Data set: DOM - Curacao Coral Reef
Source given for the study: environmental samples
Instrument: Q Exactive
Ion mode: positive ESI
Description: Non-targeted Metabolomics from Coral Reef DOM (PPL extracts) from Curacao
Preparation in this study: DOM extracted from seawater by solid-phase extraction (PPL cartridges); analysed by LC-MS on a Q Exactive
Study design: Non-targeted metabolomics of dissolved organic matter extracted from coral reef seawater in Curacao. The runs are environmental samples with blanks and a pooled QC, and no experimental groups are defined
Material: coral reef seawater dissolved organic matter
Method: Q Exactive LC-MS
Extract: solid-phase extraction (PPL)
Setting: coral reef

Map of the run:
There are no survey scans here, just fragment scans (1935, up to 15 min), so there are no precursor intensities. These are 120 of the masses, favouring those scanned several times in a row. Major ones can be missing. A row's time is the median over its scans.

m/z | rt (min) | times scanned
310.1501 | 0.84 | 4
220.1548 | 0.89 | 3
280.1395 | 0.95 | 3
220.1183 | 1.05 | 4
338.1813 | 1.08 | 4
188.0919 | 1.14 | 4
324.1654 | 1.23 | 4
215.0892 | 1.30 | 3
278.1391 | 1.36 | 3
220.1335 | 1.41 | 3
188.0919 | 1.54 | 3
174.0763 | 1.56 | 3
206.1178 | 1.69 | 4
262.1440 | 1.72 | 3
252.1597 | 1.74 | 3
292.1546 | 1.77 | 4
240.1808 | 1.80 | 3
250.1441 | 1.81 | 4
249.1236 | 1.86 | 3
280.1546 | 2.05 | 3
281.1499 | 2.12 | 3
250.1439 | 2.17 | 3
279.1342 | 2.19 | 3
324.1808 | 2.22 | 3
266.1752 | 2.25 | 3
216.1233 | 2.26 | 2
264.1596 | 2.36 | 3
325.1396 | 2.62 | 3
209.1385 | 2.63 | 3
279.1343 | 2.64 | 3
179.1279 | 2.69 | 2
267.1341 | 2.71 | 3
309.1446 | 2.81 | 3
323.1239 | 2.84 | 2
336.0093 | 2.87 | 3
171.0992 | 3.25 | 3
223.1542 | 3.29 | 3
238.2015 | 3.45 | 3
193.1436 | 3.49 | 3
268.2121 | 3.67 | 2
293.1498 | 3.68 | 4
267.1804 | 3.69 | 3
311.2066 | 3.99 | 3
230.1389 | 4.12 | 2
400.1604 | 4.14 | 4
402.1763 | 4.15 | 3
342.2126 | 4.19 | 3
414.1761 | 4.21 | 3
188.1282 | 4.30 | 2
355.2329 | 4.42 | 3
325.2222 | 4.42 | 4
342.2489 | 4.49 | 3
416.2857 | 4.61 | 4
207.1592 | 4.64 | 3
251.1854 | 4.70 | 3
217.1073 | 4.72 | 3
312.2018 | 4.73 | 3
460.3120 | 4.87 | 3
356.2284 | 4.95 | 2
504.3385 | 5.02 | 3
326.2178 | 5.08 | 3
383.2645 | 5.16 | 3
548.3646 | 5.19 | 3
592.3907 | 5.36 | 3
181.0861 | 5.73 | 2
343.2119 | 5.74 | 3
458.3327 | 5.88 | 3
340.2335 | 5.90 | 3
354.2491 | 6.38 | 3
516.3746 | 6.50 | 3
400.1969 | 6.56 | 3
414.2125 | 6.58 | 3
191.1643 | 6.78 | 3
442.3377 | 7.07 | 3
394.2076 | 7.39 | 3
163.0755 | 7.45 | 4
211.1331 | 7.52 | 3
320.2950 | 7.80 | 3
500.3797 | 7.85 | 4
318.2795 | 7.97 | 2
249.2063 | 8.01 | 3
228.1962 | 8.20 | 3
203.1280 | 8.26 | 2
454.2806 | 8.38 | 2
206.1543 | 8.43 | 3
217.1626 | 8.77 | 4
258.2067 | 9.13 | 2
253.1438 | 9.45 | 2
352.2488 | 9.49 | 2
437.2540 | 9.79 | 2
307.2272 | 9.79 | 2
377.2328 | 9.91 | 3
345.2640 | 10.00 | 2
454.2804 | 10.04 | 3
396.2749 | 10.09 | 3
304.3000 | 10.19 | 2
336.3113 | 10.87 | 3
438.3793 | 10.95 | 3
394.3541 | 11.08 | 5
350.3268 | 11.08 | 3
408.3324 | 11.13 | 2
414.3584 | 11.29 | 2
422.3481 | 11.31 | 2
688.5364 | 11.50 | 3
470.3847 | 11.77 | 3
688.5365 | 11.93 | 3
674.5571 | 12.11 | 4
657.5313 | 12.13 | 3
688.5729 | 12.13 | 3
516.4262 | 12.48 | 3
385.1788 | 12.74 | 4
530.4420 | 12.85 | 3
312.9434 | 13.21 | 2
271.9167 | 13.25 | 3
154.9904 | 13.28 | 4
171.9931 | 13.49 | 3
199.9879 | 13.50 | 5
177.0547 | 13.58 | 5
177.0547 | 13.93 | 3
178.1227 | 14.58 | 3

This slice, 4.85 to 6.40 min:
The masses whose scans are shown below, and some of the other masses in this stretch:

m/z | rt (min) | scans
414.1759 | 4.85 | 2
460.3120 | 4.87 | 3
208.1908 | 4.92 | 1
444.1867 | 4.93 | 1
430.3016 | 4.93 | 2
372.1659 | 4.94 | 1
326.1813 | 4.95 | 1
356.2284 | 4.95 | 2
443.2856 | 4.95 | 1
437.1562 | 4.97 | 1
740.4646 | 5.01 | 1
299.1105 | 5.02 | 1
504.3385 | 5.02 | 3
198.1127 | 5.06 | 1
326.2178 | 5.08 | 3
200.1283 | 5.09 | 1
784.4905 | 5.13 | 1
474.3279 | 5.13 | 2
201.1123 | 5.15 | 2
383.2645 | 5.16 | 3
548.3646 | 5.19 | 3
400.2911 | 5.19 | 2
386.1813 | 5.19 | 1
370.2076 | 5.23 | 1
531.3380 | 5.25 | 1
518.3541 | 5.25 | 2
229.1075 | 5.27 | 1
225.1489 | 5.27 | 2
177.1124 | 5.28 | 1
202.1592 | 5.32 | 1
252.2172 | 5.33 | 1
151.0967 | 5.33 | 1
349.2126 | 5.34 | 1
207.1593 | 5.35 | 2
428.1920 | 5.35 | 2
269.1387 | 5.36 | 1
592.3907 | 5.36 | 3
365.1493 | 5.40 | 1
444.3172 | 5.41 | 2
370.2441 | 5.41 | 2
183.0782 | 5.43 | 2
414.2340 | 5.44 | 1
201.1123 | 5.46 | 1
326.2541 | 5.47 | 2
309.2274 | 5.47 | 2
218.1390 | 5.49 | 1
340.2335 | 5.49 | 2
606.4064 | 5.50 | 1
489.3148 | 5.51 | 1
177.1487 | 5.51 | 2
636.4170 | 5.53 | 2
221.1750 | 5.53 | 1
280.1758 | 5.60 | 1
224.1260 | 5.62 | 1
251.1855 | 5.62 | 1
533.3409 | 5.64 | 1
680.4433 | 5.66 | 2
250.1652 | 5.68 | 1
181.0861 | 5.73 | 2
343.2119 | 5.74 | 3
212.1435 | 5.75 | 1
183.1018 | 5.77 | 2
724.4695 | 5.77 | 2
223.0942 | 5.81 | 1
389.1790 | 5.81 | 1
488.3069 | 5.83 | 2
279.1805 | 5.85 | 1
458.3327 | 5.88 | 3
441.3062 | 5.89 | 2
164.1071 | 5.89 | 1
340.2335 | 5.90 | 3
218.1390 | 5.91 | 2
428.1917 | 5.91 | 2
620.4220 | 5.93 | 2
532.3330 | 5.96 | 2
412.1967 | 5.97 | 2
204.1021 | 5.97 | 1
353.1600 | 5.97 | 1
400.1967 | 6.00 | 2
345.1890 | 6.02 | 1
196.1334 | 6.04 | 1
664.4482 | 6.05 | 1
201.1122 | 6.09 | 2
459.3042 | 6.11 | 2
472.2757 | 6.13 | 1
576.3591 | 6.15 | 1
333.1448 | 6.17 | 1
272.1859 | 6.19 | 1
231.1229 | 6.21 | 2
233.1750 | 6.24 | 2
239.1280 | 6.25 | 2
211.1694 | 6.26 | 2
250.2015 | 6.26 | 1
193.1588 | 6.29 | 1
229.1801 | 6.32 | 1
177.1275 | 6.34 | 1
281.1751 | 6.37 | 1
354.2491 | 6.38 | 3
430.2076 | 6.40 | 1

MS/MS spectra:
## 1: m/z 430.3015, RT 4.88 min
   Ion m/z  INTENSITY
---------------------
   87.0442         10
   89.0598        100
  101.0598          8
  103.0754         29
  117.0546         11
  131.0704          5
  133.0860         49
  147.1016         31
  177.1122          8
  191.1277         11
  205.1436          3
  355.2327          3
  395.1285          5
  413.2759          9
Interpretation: C19H44NO9+; most likely C19H40O9 as [M+NH4]+. No structure assigned. Class: Organooxygen compounds.
Annotated peaks:
87.0442 = C4H7O2+
89.0598 = C4H9O2+
101.0598 = C5H9O2+
103.0754 = C5H11O2+
117.0546 = C5H9O3+
131.0704 = C6H11O3+
133.0860 = C6H13O3+
147.1016 = C7H15O3+
177.1122 = C8H17O4+
191.1277 = C9H19O4+
413.2759 = C19H41O9+ loss of NH3

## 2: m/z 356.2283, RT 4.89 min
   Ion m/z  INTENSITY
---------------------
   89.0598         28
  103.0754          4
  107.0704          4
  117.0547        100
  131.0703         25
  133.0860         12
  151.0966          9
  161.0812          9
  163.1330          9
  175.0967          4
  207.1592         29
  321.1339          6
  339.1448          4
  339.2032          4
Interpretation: C15H34NO8+; most likely C15H30O8 as [M+NH4]+. No structure assigned.
Annotated peaks:
89.0598 = C4H9O2+
107.0704 = C4H11O3+
117.0547 = C5H9O3+
131.0703 = C6H11O3+
133.0860 = C6H13O3+
151.0966 = C6H15O4+
161.0812 = C7H13O4+
163.1330 = C8H19O3+
207.1592 = C10H23O4+

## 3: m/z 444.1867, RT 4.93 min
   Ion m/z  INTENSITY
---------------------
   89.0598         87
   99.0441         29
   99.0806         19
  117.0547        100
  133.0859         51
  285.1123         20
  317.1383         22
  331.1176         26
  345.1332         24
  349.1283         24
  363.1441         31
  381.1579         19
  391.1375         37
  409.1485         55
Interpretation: C20H30NO10+; most likely C20H26O10 as [M+NH4]+. No structure assigned.
Annotated peaks:
89.0598 = C4H9O2+
99.0441 = C5H7O2+
99.0806 = C6H11O+
117.0547 = C5H9O3+
133.0859 = C6H13O3+
285.1123 = C17H17O4+
317.1383 = C18H21O5+
331.1176 = C18H19O6+
345.1332 = C19H21O6+
349.1283 = C18H21O7+
363.1441 = C19H23O7+
409.1485 = C20H25O9+ loss of H2O + NH3

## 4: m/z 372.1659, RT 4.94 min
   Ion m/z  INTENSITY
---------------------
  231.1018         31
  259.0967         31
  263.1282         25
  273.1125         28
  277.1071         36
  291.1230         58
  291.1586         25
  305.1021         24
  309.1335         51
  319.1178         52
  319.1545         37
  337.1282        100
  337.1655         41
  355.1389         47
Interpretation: C17H26NO8+; most likely C17H22O8 as [M+NH4]+. No structure assigned.
Annotated peaks:
231.1018 = C14H15O3+
259.0967 = C15H15O4+
263.1282 = C15H19O4+
273.1125 = C16H17O4+
277.1071 = C15H17O5+
291.1230 = C16H19O5+
305.1021 = C16H17O6+
309.1335 = C16H21O6+ loss of CH5NO2
319.1178 = C17H19O6+ loss of 2 H2O + NH3
337.1282 = C17H21O7+ loss of H2O + NH3
355.1389 = C17H23O8+ loss of NH3

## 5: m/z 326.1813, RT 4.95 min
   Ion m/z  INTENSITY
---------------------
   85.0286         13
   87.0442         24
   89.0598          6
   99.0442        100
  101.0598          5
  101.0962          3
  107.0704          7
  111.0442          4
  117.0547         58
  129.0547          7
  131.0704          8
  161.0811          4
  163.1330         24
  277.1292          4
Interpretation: C13H28NO8+; most likely C13H24O8 as [M+NH4]+. No structure assigned.
Annotated peaks:
85.0286 = C4H5O2+
87.0442 = C4H7O2+
89.0598 = C4H9O2+
99.0442 = C5H7O2+
101.0598 = C5H9O2+
107.0704 = C4H11O3+
117.0547 = C5H9O3+
129.0547 = C6H9O3+
131.0704 = C6H11O3+
161.0811 = C7H13O4+
163.1330 = C8H19O3+

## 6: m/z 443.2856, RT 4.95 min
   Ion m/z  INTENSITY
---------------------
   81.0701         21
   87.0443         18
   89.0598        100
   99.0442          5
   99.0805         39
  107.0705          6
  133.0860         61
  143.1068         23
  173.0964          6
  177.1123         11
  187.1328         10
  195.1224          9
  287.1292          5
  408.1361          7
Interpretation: C20H43O10+; most likely C20H42O10 as [M+H]+. No structure assigned. Class: Organooxygen compounds.
Annotated peaks:
81.0701 = C6H9+
87.0443 = C4H7O2+
89.0598 = C4H9O2+
99.0442 = C5H7O2+
99.0805 = C6H11O+
107.0705 = C4H11O3+
133.0860 = C6H13O3+
143.1068 = C8H15O2+
173.0964 = C12H13O+
177.1123 = C8H17O4+
187.1328 = C10H19O3+
195.1224 = C8H19O5+
Structure candidates for C20H42O10 [M+H]+, most likely first:
CCC(CO)(COCCOCCOCCO)COCCOCCOCCOCCO (in silico): 8%
CCC(COCCOCCO)(COCCOCCO)COCCOCCOCCO: 7%
CCC(O)COCCOCCOCCOCCOCCOCCOCCOCCO: 4%
OCCOCCOCCOCCOCCCCC(O)COCCOCCOCCO (in silico): 3%
not listed: 78%

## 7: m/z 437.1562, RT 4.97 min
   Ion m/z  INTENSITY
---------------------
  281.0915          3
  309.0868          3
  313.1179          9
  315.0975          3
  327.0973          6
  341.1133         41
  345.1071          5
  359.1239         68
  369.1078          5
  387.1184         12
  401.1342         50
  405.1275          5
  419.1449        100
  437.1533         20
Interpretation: C20H25N2O9+ fits the precursor's mass; [M+H]+ of C20H24N2O9. Structure not assigned.
Annotated peaks:
313.1179 = C17H17N2O4+
327.0973 = C17H15N2O5+
341.1133 = C18H17N2O5+
359.1239 = C18H19N2O6+ loss of C2H6O3
369.1078 = C19H17N2O6+
387.1184 = C19H19N2O7+
401.1342 = C20H21N2O7+ loss of 2 H2O
419.1449 = C20H23N2O8+ loss of H2O
437.1533 = C20H25N2O9+ (precursor)

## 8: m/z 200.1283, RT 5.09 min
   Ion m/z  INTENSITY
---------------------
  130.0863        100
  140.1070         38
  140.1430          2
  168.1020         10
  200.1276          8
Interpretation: Ion formula C10H18NO3+; adduct and structure open.
Annotated peaks:
130.0863 = C6H12NO2+ loss of C4H6O
140.1070 = C8H14NO+ loss of C2H4O2
168.1020 = C9H14NO2+ loss of CH4O
200.1276 = C10H18NO3+ (precursor)

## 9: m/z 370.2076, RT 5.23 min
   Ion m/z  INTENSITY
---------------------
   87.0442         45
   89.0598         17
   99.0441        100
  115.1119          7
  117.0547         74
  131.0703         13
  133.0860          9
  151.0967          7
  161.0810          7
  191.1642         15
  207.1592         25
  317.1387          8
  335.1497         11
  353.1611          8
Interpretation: C15H32NO9+; most likely C15H28O9 as [M+NH4]+. No structure assigned. Class: Carboxylic acids and derivatives.
Annotated peaks:
87.0442 = C4H7O2+
89.0598 = C4H9O2+
99.0441 = C5H7O2+
115.1119 = C7H15O+
117.0547 = C5H9O3+
131.0703 = C6H11O3+
133.0860 = C6H13O3+
151.0967 = C6H15O4+
161.0810 = C7H13O4+
191.1642 = C10H23O3+
207.1592 = C10H23O4+
Structure candidates for C15H28O9 [M+NH4]+, most likely first:
COC(=O)CCOCCOCCOCCOCCOCCC(=O)O: 9%
COC(=O)CCOCCOCCOCCOCCOCC(=O)OC: 4%
not listed: 87%

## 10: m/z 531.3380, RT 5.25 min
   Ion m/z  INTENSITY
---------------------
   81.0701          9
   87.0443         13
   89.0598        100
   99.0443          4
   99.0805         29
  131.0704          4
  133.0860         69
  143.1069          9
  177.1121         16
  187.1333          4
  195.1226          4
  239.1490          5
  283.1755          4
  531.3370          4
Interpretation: Ion formula C24H51O12+; adduct and structure open. Class: Organooxygen compounds.
Annotated peaks:
81.0701 = C6H9+
87.0443 = C4H7O2+
89.0598 = C4H9O2+
99.0805 = C6H11O+
133.0860 = C6H13O3+
143.1069 = C8H15O2+
177.1121 = C8H17O4+
239.1490 = C10H23O6+
283.1755 = C12H27O7+
531.3370 = C24H51O12+ (precursor)

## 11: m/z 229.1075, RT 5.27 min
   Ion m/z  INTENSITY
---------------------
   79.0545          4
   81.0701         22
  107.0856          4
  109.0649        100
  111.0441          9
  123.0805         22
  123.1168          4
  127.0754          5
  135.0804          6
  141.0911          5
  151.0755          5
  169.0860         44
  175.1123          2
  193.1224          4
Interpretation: C11H17O5+; most likely C11H16O5 as [M+H]+. No structure assigned.
Annotated peaks:
79.0545 = C6H7+
81.0701 = C6H9+
109.0649 = C7H9O+
111.0441 = C6H7O2+
123.0805 = C8H11O+
127.0754 = C7H11O2+
135.0804 = C9H11O+ loss of C2H6O4
141.0911 = C8H13O2+ loss of C3H4O3
151.0755 = C9H11O2+ loss of C2H6O3
169.0860 = C9H13O3+ loss of C2H4O2

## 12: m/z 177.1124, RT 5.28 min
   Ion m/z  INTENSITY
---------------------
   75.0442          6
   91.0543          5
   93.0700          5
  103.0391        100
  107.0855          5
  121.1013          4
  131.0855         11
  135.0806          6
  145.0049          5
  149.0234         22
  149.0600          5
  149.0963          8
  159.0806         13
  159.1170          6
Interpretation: C8H17O4+; most likely C8H16O4 as [M+H]+. No structure assigned.
Annotated peaks:
75.0442 = C3H7O2+
91.0543 = C7H7+
93.0700 = C7H9+
103.0391 = C4H7O3+ loss of C4H10O
Structure candidates for C8H16O4 [M+H]+, most likely first:
(2-butoxyethoxy)acetic acid, CCCCOCCOCC(=O)O: 9%
2-butoxyethyl 2-hydroxyacetate, CCCCOCCOC(=O)CO: 3%
not listed: 88%

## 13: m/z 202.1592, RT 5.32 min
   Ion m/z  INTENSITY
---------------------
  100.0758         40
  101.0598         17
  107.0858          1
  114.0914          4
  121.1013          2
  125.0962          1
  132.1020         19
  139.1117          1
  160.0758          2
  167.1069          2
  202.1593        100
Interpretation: No formula scored well. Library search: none.

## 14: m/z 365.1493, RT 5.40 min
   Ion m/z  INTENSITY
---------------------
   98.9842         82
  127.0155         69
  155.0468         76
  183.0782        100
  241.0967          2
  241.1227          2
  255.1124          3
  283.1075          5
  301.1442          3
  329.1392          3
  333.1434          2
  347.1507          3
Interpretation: Ion formula C12H31O8P2+; adduct and structure open. Class: Organic phosphoric acids and derivatives.
Annotated peaks:
98.9842 = H4O4P+
127.0155 = C2H8O4P+
155.0468 = C4H12O4P+
183.0782 = C6H16O4P+

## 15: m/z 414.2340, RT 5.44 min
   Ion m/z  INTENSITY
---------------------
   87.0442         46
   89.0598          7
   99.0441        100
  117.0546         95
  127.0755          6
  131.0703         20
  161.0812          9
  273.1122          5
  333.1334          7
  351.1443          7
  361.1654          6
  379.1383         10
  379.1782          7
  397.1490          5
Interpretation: C17H36NO10+; most likely C17H32O10 as [M+NH4]+. No structure assigned. Class: Carboxylic acids and derivatives.
Annotated peaks:
87.0442 = C4H7O2+
89.0598 = C4H9O2+
99.0441 = C5H7O2+
117.0546 = C5H9O3+
127.0755 = C7H11O2+
131.0703 = C6H11O3+
161.0812 = C7H13O4+
Structure candidates for C17H32O10 [M+NH4]+, most likely first:
COC(=O)CCOCCOCCOCCOCCOCCOCCC(=O)O: 22%
COC(=O)CCOCCOCCOCCOCCOCCOCC(=O)OC: 10%
not listed: 68%

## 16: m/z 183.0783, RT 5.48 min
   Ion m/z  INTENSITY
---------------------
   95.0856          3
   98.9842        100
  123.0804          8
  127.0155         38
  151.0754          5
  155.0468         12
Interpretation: C6H15O4P, seen as [M+H]+; assigned to Triethyl phosphate, CCOP(=O)(OCC)OCC.
Annotated peaks:
98.9842 = H4O4P+ loss of C6H12
127.0155 = C2H8O4P+ loss of C4H8
155.0468 = C4H12O4P+ loss of C2H4
Structure candidates for C6H15O4P [M+H]+, most likely first:
Triethyl phosphate, CCOP(=O)(OCC)OCC: 98%
not listed: 2%

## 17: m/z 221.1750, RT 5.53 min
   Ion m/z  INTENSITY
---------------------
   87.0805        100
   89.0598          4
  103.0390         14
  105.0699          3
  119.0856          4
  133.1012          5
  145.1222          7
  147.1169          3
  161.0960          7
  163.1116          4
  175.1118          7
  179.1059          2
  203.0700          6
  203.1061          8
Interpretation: C11H25O4+; most likely C11H24O4 as [M+H]+. No structure assigned.
Annotated peaks:
87.0805 = C5H11O+
89.0598 = C4H9O2+
103.0390 = C4H7O3+
119.0856 = C9H11+
133.1012 = C10H13+
145.1222 = C8H17O2+ loss of C3H8O2

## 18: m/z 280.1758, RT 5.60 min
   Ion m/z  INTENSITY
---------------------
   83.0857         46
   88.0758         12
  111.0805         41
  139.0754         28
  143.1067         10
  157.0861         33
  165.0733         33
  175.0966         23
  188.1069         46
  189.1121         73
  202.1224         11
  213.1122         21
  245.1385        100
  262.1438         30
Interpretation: C12H26NO6+; most likely C12H22O6 as [M+NH4]+. No structure assigned.
Annotated peaks:
83.0857 = C6H11+
111.0805 = C7H11O+
139.0754 = C8H11O2+
143.1067 = C8H15O2+
175.0966 = C8H15O4+
189.1121 = C9H17O4+ loss of C3H9NO2
213.1122 = C11H17O4+
245.1385 = C12H21O5+ loss of H2O + NH3

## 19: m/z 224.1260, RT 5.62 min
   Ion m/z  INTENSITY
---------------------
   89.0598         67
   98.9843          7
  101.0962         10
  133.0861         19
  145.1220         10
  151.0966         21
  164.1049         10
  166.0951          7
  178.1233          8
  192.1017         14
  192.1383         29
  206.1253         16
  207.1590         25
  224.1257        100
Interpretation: C10H19NNaO3+; most likely C10H19NO3 as [M+Na]+. No structure assigned. Class: Fatty Acyls. Another ion of the same compound would help confirm this.
Annotated peaks:
89.0598 = C4H9O2+
101.0962 = C6H13O+
133.0861 = C6H13O3+ loss of C4H6NNa
145.1220 = C8H17O2+ loss of C2H2NNaO
164.1049 = C8H15NNaO+ loss of C2H4O2
224.1257 = C10H19NNaO3+ (precursor)

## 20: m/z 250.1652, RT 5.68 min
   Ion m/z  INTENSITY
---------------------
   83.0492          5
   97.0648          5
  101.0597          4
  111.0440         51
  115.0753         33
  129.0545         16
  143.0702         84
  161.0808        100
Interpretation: C11H24NO5+; most likely C11H20O5 as [M+NH4]+. No structure assigned.
Annotated peaks:
83.0492 = C5H7O+
97.0648 = C6H9O+
111.0440 = C6H7O2+
115.0753 = C6H11O2+
129.0545 = C6H9O3+
161.0808 = C7H13O4+ loss of C4H11NO
Structure candidates for C11H20O5 [M+NH4]+, most likely first:
7-(4-hydroxybutoxy)-7-oxoheptanoic acid, O=C(O)CCCCCC(=O)OCCCCO: 11%
6-O-(4-hydroxybutyl) 1-O-methyl hexanedioate, COC(=O)CCCCC(=O)OCCCCO: 8%
not listed: 81%

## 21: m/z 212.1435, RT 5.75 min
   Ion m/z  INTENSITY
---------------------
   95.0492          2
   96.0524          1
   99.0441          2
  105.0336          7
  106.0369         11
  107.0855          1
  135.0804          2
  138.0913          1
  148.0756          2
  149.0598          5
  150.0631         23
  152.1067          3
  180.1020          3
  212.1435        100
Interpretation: Fragments with one fitting formula: 107.0855 C8H11+. No formula scored well. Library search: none.

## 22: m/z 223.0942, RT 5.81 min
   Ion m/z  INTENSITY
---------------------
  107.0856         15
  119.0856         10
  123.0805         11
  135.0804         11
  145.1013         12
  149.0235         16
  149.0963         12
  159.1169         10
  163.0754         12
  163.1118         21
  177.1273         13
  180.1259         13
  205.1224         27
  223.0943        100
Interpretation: Tentative composition C10H16NaO4+.
Annotated peaks:
107.0856 = C8H11+
119.0856 = C9H11+
123.0805 = C8H11O+
135.0804 = C9H11O+
149.0963 = C10H13O+
163.0754 = C10H11O2+
223.0943 = C10H16NaO4+ (precursor)

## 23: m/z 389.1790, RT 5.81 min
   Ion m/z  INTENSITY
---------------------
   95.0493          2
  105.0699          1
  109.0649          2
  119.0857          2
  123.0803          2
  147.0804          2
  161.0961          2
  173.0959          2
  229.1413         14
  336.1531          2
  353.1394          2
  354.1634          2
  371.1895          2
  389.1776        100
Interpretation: C16H30NaO9+; most likely C16H30O9 as [M+Na]+. No structure assigned. Another ion of the same compound would help confirm this.
Annotated peaks:
95.0493 = C6H7O+
105.0699 = C8H9+
109.0649 = C7H9O+
119.0857 = C9H11+
123.0803 = C8H11O+
147.0804 = C10H11O+
161.0961 = C11H13O+
173.0959 = C12H13O+
229.1413 = C10H22NaO4+
389.1776 = C16H30NaO9+ (precursor)

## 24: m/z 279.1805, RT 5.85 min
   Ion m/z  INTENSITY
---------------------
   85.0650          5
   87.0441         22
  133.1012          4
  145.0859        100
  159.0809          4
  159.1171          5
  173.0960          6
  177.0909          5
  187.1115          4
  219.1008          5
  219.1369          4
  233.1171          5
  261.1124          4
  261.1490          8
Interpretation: C13H27O6+; most likely C13H26O6 as [M+H]+. No structure assigned.
Annotated peaks:
85.0650 = C5H9O+
87.0441 = C4H7O2+
145.0859 = C7H13O3+
159.1171 = C12H15+
177.0909 = C11H13O2+

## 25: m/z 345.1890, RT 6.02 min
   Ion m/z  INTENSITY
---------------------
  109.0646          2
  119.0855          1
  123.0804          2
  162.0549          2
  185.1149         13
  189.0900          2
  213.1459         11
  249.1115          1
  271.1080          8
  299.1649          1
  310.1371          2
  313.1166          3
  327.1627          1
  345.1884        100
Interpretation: Neutral losses: C5H8O4 to 213.1459. Fragments with one fitting formula: 123.0804 C8H11O+, 119.0855 C9H11+, 109.0646 C7H9O+. No formula scored well. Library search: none.

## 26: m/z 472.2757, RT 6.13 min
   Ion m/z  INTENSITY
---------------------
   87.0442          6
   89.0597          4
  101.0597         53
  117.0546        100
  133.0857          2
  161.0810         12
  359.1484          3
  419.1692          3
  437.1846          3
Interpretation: C20H42NO11+; most likely C20H38O11 as [M+NH4]+. No structure assigned.
Annotated peaks:
87.0442 = C4H7O2+
89.0597 = C4H9O2+
101.0597 = C5H9O2+
117.0546 = C5H9O3+
161.0810 = C7H13O4+

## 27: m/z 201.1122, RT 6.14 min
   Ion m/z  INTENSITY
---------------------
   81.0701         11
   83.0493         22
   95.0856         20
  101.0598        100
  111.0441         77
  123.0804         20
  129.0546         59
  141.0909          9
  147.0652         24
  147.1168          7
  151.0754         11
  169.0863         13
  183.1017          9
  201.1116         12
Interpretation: Ion formula C10H17O4+; adduct and structure open.
Annotated peaks:
81.0701 = C6H9+
83.0493 = C5H7O+
95.0856 = C7H11+
101.0598 = C5H9O2+
111.0441 = C6H7O2+ loss of C4H10O2
123.0804 = C8H11O+ loss of C2H6O3
129.0546 = C6H9O3+ loss of C4H8O
141.0909 = C8H13O2+ loss of C2H4O2
147.0652 = C6H11O4+ loss of C4H6
151.0754 = C9H11O2+
169.0863 = C9H13O3+ loss of CH4O
183.1017 = C10H15O3+ loss of H2O
201.1116 = C10H17O4+ (precursor)

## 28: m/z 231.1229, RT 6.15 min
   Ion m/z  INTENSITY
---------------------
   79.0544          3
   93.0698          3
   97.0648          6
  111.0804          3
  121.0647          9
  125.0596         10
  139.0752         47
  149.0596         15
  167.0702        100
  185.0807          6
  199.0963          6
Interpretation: C11H19O5+; most likely C11H18O5 as [M+H]+. No structure assigned.
Annotated peaks:
97.0648 = C6H9O+
121.0647 = C8H9O+
125.0596 = C7H9O2+
139.0752 = C8H11O2+ loss of C3H8O3
149.0596 = C9H9O2+
167.0702 = C9H11O3+
185.0807 = C9H13O4+ loss of C2H6O
199.0963 = C10H15O4+ loss of CH4O

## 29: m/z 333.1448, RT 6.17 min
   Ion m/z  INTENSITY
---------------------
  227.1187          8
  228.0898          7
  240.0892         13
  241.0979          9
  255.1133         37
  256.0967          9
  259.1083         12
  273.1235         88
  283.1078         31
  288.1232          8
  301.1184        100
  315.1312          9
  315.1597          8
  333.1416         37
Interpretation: C17H21N2O5+; most likely C17H20N2O5 as [M+H]+. No structure assigned.
Annotated peaks:
227.1187 = C14H15N2O+
240.0892 = C14H12N2O2+•
241.0979 = C14H13N2O2+ loss of C3H8O3
255.1133 = C15H15N2O2+ loss of C2H6O3
256.0967 = C15H14NO3+ loss of C2H7NO2
259.1083 = C14H15N2O3+ loss of C3H6O2
273.1235 = C15H17N2O3+ loss of C2H4O2
283.1078 = C16H15N2O3+
288.1232 = C16H18NO4+ loss of CH3NO
301.1184 = C16H17N2O4+ loss of CH4O
333.1416 = C17H21N2O5+ (precursor)

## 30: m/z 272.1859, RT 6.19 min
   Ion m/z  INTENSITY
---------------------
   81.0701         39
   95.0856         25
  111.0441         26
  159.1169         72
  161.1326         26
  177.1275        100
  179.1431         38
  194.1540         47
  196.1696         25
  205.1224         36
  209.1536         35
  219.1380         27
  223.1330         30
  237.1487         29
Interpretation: Ion formula C14H26NO4+; adduct and structure open.
Annotated peaks:
81.0701 = C6H9+
95.0856 = C7H11+
111.0441 = C6H7O2+
159.1169 = C12H15+
161.1326 = C12H17+
177.1275 = C12H17O+
179.1431 = C12H19O+ loss of C2H7NO3
194.1540 = C12H20NO+ loss of C2H6O3
196.1696 = C12H22NO+ loss of C2H4O3
205.1224 = C13H17O2+
209.1536 = C13H21O2+ loss of CH5NO2
219.1380 = C14H19O2+ loss of 2 H2O + NH3
223.1330 = C13H19O3+
237.1487 = C14H21O3+ loss of H2O + NH3

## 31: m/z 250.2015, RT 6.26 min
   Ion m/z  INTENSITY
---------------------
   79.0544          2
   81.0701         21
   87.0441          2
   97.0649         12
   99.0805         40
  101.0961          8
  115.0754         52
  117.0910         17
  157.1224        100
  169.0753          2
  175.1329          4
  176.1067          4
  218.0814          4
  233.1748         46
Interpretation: C12H28NO4+; most likely C12H24O4 as [M+NH4]+. No structure assigned.
Annotated peaks:
81.0701 = C6H9+
97.0649 = C6H9O+
99.0805 = C6H11O+
101.0961 = C6H13O+
115.0754 = C6H11O2+
117.0910 = C6H13O2+
157.1224 = C9H17O2+
233.1748 = C12H25O4+ loss of NH3

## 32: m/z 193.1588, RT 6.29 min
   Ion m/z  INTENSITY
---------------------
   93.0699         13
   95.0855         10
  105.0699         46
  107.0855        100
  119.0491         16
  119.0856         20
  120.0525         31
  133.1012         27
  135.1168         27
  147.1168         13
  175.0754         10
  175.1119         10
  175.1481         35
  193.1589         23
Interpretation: Ion formula C13H21O+; adduct and structure open.
Annotated peaks:
93.0699 = C7H9+
95.0855 = C7H11+ loss of C6H10O
105.0699 = C8H9+ loss of C5H12O
107.0855 = C8H11+ loss of C5H10O
119.0856 = C9H11+ loss of C4H10O
133.1012 = C10H13+ loss of C3H8O
135.1168 = C10H15+ loss of C3H6O
147.1168 = C11H15+ loss of C2H6O
175.1481 = C13H19+ loss of H2O
193.1589 = C13H21O+ (precursor)

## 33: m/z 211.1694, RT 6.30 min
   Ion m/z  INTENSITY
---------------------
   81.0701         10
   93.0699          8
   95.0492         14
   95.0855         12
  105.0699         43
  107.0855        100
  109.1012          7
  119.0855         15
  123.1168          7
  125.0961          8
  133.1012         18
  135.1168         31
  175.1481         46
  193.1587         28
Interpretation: Ion formula C13H23O2+; adduct and structure open.
Annotated peaks:
81.0701 = C6H9+
93.0699 = C7H9+
95.0492 = C6H7O+
95.0855 = C7H11+
105.0699 = C8H9+
107.0855 = C8H11+
109.1012 = C8H13+
123.1168 = C9H15+ loss of C4H8O2
125.0961 = C8H13O+ loss of C5H10O
133.1012 = C10H13+
135.1168 = C10H15+ loss of C3H8O2
175.1481 = C13H19+ loss of 2 H2O
193.1587 = C13H21O+ loss of H2O

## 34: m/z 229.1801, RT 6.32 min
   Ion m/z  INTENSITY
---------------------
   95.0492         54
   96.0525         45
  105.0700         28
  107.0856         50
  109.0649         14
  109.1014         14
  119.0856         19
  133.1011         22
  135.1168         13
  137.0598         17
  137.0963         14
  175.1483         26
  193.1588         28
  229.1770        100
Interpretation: Neutral losses: 2 H2O to 193.1588, 3 H2O to 175.1483. Fragments with one fitting formula: 109.1014 C8H13+. No formula scored well. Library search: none.

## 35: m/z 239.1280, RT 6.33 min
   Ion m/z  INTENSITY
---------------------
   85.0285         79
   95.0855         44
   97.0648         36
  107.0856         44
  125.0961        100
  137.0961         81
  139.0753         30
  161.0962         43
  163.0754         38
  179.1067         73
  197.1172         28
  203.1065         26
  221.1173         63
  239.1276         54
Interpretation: C13H19O4+; most likely C13H18O4 as [M+H]+. No structure assigned.
Annotated peaks:
85.0285 = C4H5O2+
95.0855 = C7H11+
97.0648 = C6H9O+
107.0856 = C8H11+
125.0961 = C8H13O+
137.0961 = C9H13O+
139.0753 = C8H11O2+
161.0962 = C11H13O+ loss of C2H6O3
163.0754 = C10H11O2+ loss of C3H8O2
179.1067 = C11H15O2+ loss of C2H4O2
197.1172 = C11H17O3+ loss of C2H2O
203.1065 = C13H15O2+ loss of 2 H2O
221.1173 = C13H17O3+ loss of H2O
239.1276 = C13H19O4+ (precursor)

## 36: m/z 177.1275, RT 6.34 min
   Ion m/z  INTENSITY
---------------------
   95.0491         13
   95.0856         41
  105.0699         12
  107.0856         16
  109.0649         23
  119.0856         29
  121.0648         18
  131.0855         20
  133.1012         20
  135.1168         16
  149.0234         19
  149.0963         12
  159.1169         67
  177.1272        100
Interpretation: Ion formula C12H17O+; adduct and structure open.
Annotated peaks:
95.0491 = C6H7O+ loss of C6H10
95.0856 = C7H11+ loss of C5H6O
105.0699 = C8H9+ loss of C4H8O
107.0856 = C8H11+ loss of C4H6O
109.0649 = C7H9O+ loss of C5H8
119.0856 = C9H11+ loss of C3H6O
121.0648 = C8H9O+ loss of C4H8
131.0855 = C10H11+ loss of C2H6O
133.1012 = C10H13+ loss of C2H4O
135.1168 = C10H15+ loss of C2H2O
149.0963 = C10H13O+ loss of C2H4
159.1169 = C12H15+ loss of H2O
177.1272 = C12H17O+ (precursor)

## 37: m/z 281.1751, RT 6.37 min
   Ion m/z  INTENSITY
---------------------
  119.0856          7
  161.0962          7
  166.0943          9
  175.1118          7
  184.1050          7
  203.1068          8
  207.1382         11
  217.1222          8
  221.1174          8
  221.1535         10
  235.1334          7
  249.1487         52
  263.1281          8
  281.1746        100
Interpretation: Ion formula C16H25O4+; adduct and structure open.
Annotated peaks:
119.0856 = C9H11+
161.0962 = C11H13O+
175.1118 = C12H15O+
203.1068 = C13H15O2+
207.1382 = C13H19O2+ loss of C3H6O2
217.1222 = C14H17O2+
221.1174 = C13H17O3+ loss of C3H8O
221.1535 = C14H21O2+ loss of C2H4O2
235.1334 = C14H19O3+ loss of C2H6O
249.1487 = C15H21O3+ loss of CH4O
281.1746 = C16H25O4+ (precursor)

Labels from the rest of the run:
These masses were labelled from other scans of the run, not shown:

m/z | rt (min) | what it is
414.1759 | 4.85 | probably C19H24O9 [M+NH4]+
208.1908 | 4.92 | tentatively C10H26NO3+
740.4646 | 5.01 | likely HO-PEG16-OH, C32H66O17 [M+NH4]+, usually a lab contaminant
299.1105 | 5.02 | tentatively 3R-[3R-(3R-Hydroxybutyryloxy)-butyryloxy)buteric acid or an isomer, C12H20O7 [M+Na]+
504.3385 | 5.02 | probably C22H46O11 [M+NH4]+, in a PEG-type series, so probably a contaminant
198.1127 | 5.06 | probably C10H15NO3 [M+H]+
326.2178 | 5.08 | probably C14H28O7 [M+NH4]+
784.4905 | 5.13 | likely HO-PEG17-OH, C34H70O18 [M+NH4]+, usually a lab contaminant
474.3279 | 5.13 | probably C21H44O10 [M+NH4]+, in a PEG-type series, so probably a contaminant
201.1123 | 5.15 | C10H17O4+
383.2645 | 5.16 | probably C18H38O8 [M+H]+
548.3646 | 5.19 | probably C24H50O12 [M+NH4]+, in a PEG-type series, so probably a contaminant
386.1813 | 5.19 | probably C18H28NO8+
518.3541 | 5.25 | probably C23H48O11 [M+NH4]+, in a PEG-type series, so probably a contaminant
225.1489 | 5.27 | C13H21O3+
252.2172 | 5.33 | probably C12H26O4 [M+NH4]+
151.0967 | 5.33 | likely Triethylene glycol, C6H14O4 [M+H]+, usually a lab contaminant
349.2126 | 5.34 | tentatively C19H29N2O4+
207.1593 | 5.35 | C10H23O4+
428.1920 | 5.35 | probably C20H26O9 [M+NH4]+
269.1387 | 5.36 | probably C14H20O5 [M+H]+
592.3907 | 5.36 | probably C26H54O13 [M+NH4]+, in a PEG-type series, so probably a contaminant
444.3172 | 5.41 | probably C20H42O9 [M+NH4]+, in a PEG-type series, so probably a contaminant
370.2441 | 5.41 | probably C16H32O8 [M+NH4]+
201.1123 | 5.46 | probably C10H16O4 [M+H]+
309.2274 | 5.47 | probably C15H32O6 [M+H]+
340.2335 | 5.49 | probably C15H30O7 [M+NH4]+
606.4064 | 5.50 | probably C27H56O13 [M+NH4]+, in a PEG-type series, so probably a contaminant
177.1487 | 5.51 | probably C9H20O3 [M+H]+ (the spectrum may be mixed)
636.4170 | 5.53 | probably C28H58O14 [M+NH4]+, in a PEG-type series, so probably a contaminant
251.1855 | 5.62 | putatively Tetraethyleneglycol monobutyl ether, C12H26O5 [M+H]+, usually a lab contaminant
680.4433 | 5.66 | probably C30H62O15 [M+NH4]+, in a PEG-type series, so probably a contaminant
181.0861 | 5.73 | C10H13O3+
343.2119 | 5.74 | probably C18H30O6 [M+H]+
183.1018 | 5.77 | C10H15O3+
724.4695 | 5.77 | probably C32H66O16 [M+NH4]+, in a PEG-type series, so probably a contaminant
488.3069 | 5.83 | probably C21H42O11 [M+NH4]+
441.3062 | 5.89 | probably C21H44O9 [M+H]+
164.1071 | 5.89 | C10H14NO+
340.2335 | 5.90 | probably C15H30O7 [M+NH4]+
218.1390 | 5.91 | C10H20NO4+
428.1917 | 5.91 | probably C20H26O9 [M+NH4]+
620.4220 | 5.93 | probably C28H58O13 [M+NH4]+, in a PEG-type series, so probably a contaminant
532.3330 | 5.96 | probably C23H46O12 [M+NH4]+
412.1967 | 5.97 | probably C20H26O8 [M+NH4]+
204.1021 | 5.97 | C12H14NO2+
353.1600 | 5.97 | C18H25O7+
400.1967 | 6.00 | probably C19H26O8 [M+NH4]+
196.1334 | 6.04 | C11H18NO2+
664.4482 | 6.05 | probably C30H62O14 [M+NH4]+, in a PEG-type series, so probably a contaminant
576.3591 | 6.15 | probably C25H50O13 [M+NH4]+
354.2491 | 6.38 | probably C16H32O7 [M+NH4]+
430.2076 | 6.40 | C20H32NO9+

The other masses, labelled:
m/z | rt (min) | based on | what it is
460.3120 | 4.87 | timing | probably [M+NH4]+ of the molecule that gives 443.2856 (C20H42O10), in a PEG-type series, so probably a contaminant
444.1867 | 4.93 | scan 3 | probably C20H26O10 [M+NH4]+
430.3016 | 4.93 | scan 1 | probably C19H40O9 [M+NH4]+, in a PEG-type series, so probably a contaminant
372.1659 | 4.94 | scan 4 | probably C17H22O8 [M+NH4]+
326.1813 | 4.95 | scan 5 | probably C13H24O8 [M+NH4]+
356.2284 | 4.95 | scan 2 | probably C15H30O8 [M+NH4]+, in a PEG-type series, so probably a contaminant
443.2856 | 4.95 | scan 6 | probably C20H42O10 [M+H]+, in a PEG-type series, so probably a contaminant
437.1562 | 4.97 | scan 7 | probably C20H24N2O9 [M+H]+
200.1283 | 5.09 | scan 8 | C10H18NO3+
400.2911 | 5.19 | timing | probably [M+NH4]+ of the molecule that gives 383.2645 (C18H38O8)
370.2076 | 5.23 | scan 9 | probably C15H28O9 [M+NH4]+
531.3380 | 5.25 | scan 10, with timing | probably [M+H]+ of the molecule that gives 548.3646 (C24H50O12), in a PEG-type series, so probably a contaminant
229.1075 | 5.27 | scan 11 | probably C11H16O5 [M+H]+
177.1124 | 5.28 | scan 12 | probably C8H16O4 [M+H]+
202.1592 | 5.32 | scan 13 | not assigned
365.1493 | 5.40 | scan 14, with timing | probably [2M+H]+ of the molecule that gives 183.0782 (Triethyl phosphate), usually a lab contaminant
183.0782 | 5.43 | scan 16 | Triethyl phosphate, C6H15O4P [M+H]+, usually a lab contaminant
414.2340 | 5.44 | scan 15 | probably C17H32O10 [M+NH4]+
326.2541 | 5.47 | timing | probably [M+NH4]+ of the molecule that gives 309.2274 (C15H32O6)
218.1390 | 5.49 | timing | probably [M+NH4]+ of the molecule that gives 201.1123 (C10H16O4)
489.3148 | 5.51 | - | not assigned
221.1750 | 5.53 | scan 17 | probably C11H24O4 [M+H]+
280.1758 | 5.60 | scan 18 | probably C12H22O6 [M+NH4]+
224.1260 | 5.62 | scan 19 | probably C10H19NO3 [M+Na]+
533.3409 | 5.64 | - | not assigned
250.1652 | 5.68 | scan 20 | probably C11H20O5 [M+NH4]+
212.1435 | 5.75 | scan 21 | not assigned
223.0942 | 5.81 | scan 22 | tentatively C10H16NaO4+
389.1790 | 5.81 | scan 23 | probably C16H30O9 [M+Na]+
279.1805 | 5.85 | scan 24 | probably C13H26O6 [M+H]+
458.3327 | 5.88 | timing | probably [M+NH4]+ of the molecule that gives 441.3062 (C21H44O9)
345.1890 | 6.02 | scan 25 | not assigned
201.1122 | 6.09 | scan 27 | C10H17O4+
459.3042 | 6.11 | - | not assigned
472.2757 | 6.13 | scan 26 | probably C20H38O11 [M+NH4]+
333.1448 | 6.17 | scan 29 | probably C17H20N2O5 [M+H]+
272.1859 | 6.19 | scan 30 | C14H26NO4+
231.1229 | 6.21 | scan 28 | probably C11H18O5 [M+H]+
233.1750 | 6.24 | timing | probably [M+H]+ of the molecule that gives 250.2015 (C12H24O4)
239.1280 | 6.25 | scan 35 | probably C13H18O4 [M+H]+
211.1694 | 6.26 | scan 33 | C13H23O2+
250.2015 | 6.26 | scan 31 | probably C12H24O4 [M+NH4]+
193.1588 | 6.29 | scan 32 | C13H21O+
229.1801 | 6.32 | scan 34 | not assigned
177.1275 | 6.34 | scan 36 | C12H17O+
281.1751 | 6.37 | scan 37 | C16H25O4+

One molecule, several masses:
- At 4.95 min, 2 masses probably come from one molecule, C20H42O10, in a PEG-type series, so probably a contaminant: 443.2856 [M+H]+ and 460.3120 [M+NH4]+.
- At 5.16 min, 2 masses probably come from one molecule, C18H38O8: 383.2645 [M+H]+ and 400.2911 [M+NH4]+.
- At 5.19 min, 2 masses probably come from one molecule, C24H50O12, in a PEG-type series, so probably a contaminant: 548.3646 [M+NH4]+ and 531.3380 [M+H]+.
- At 5.43 min, 2 masses probably come from one molecule, Triethyl phosphate (C6H15O4P), usually a lab contaminant: 183.0782 [M+H]+ and 365.1493 [2M+H]+.
- At 5.46 min, 2 masses probably come from one molecule, C10H16O4: 201.1123 [M+H]+ and 218.1390 [M+NH4]+.
- At 5.47 min, 2 masses probably come from one molecule, C15H32O6: 309.2274 [M+H]+ and 326.2541 [M+NH4]+.
- At 5.89 min, 2 masses probably come from one molecule, C21H44O9: 441.3062 [M+H]+ and 458.3327 [M+NH4]+.
- At 6.26 min, 2 masses probably come from one molecule, C12H24O4: 250.2015 [M+NH4]+ and 233.1750 [M+H]+.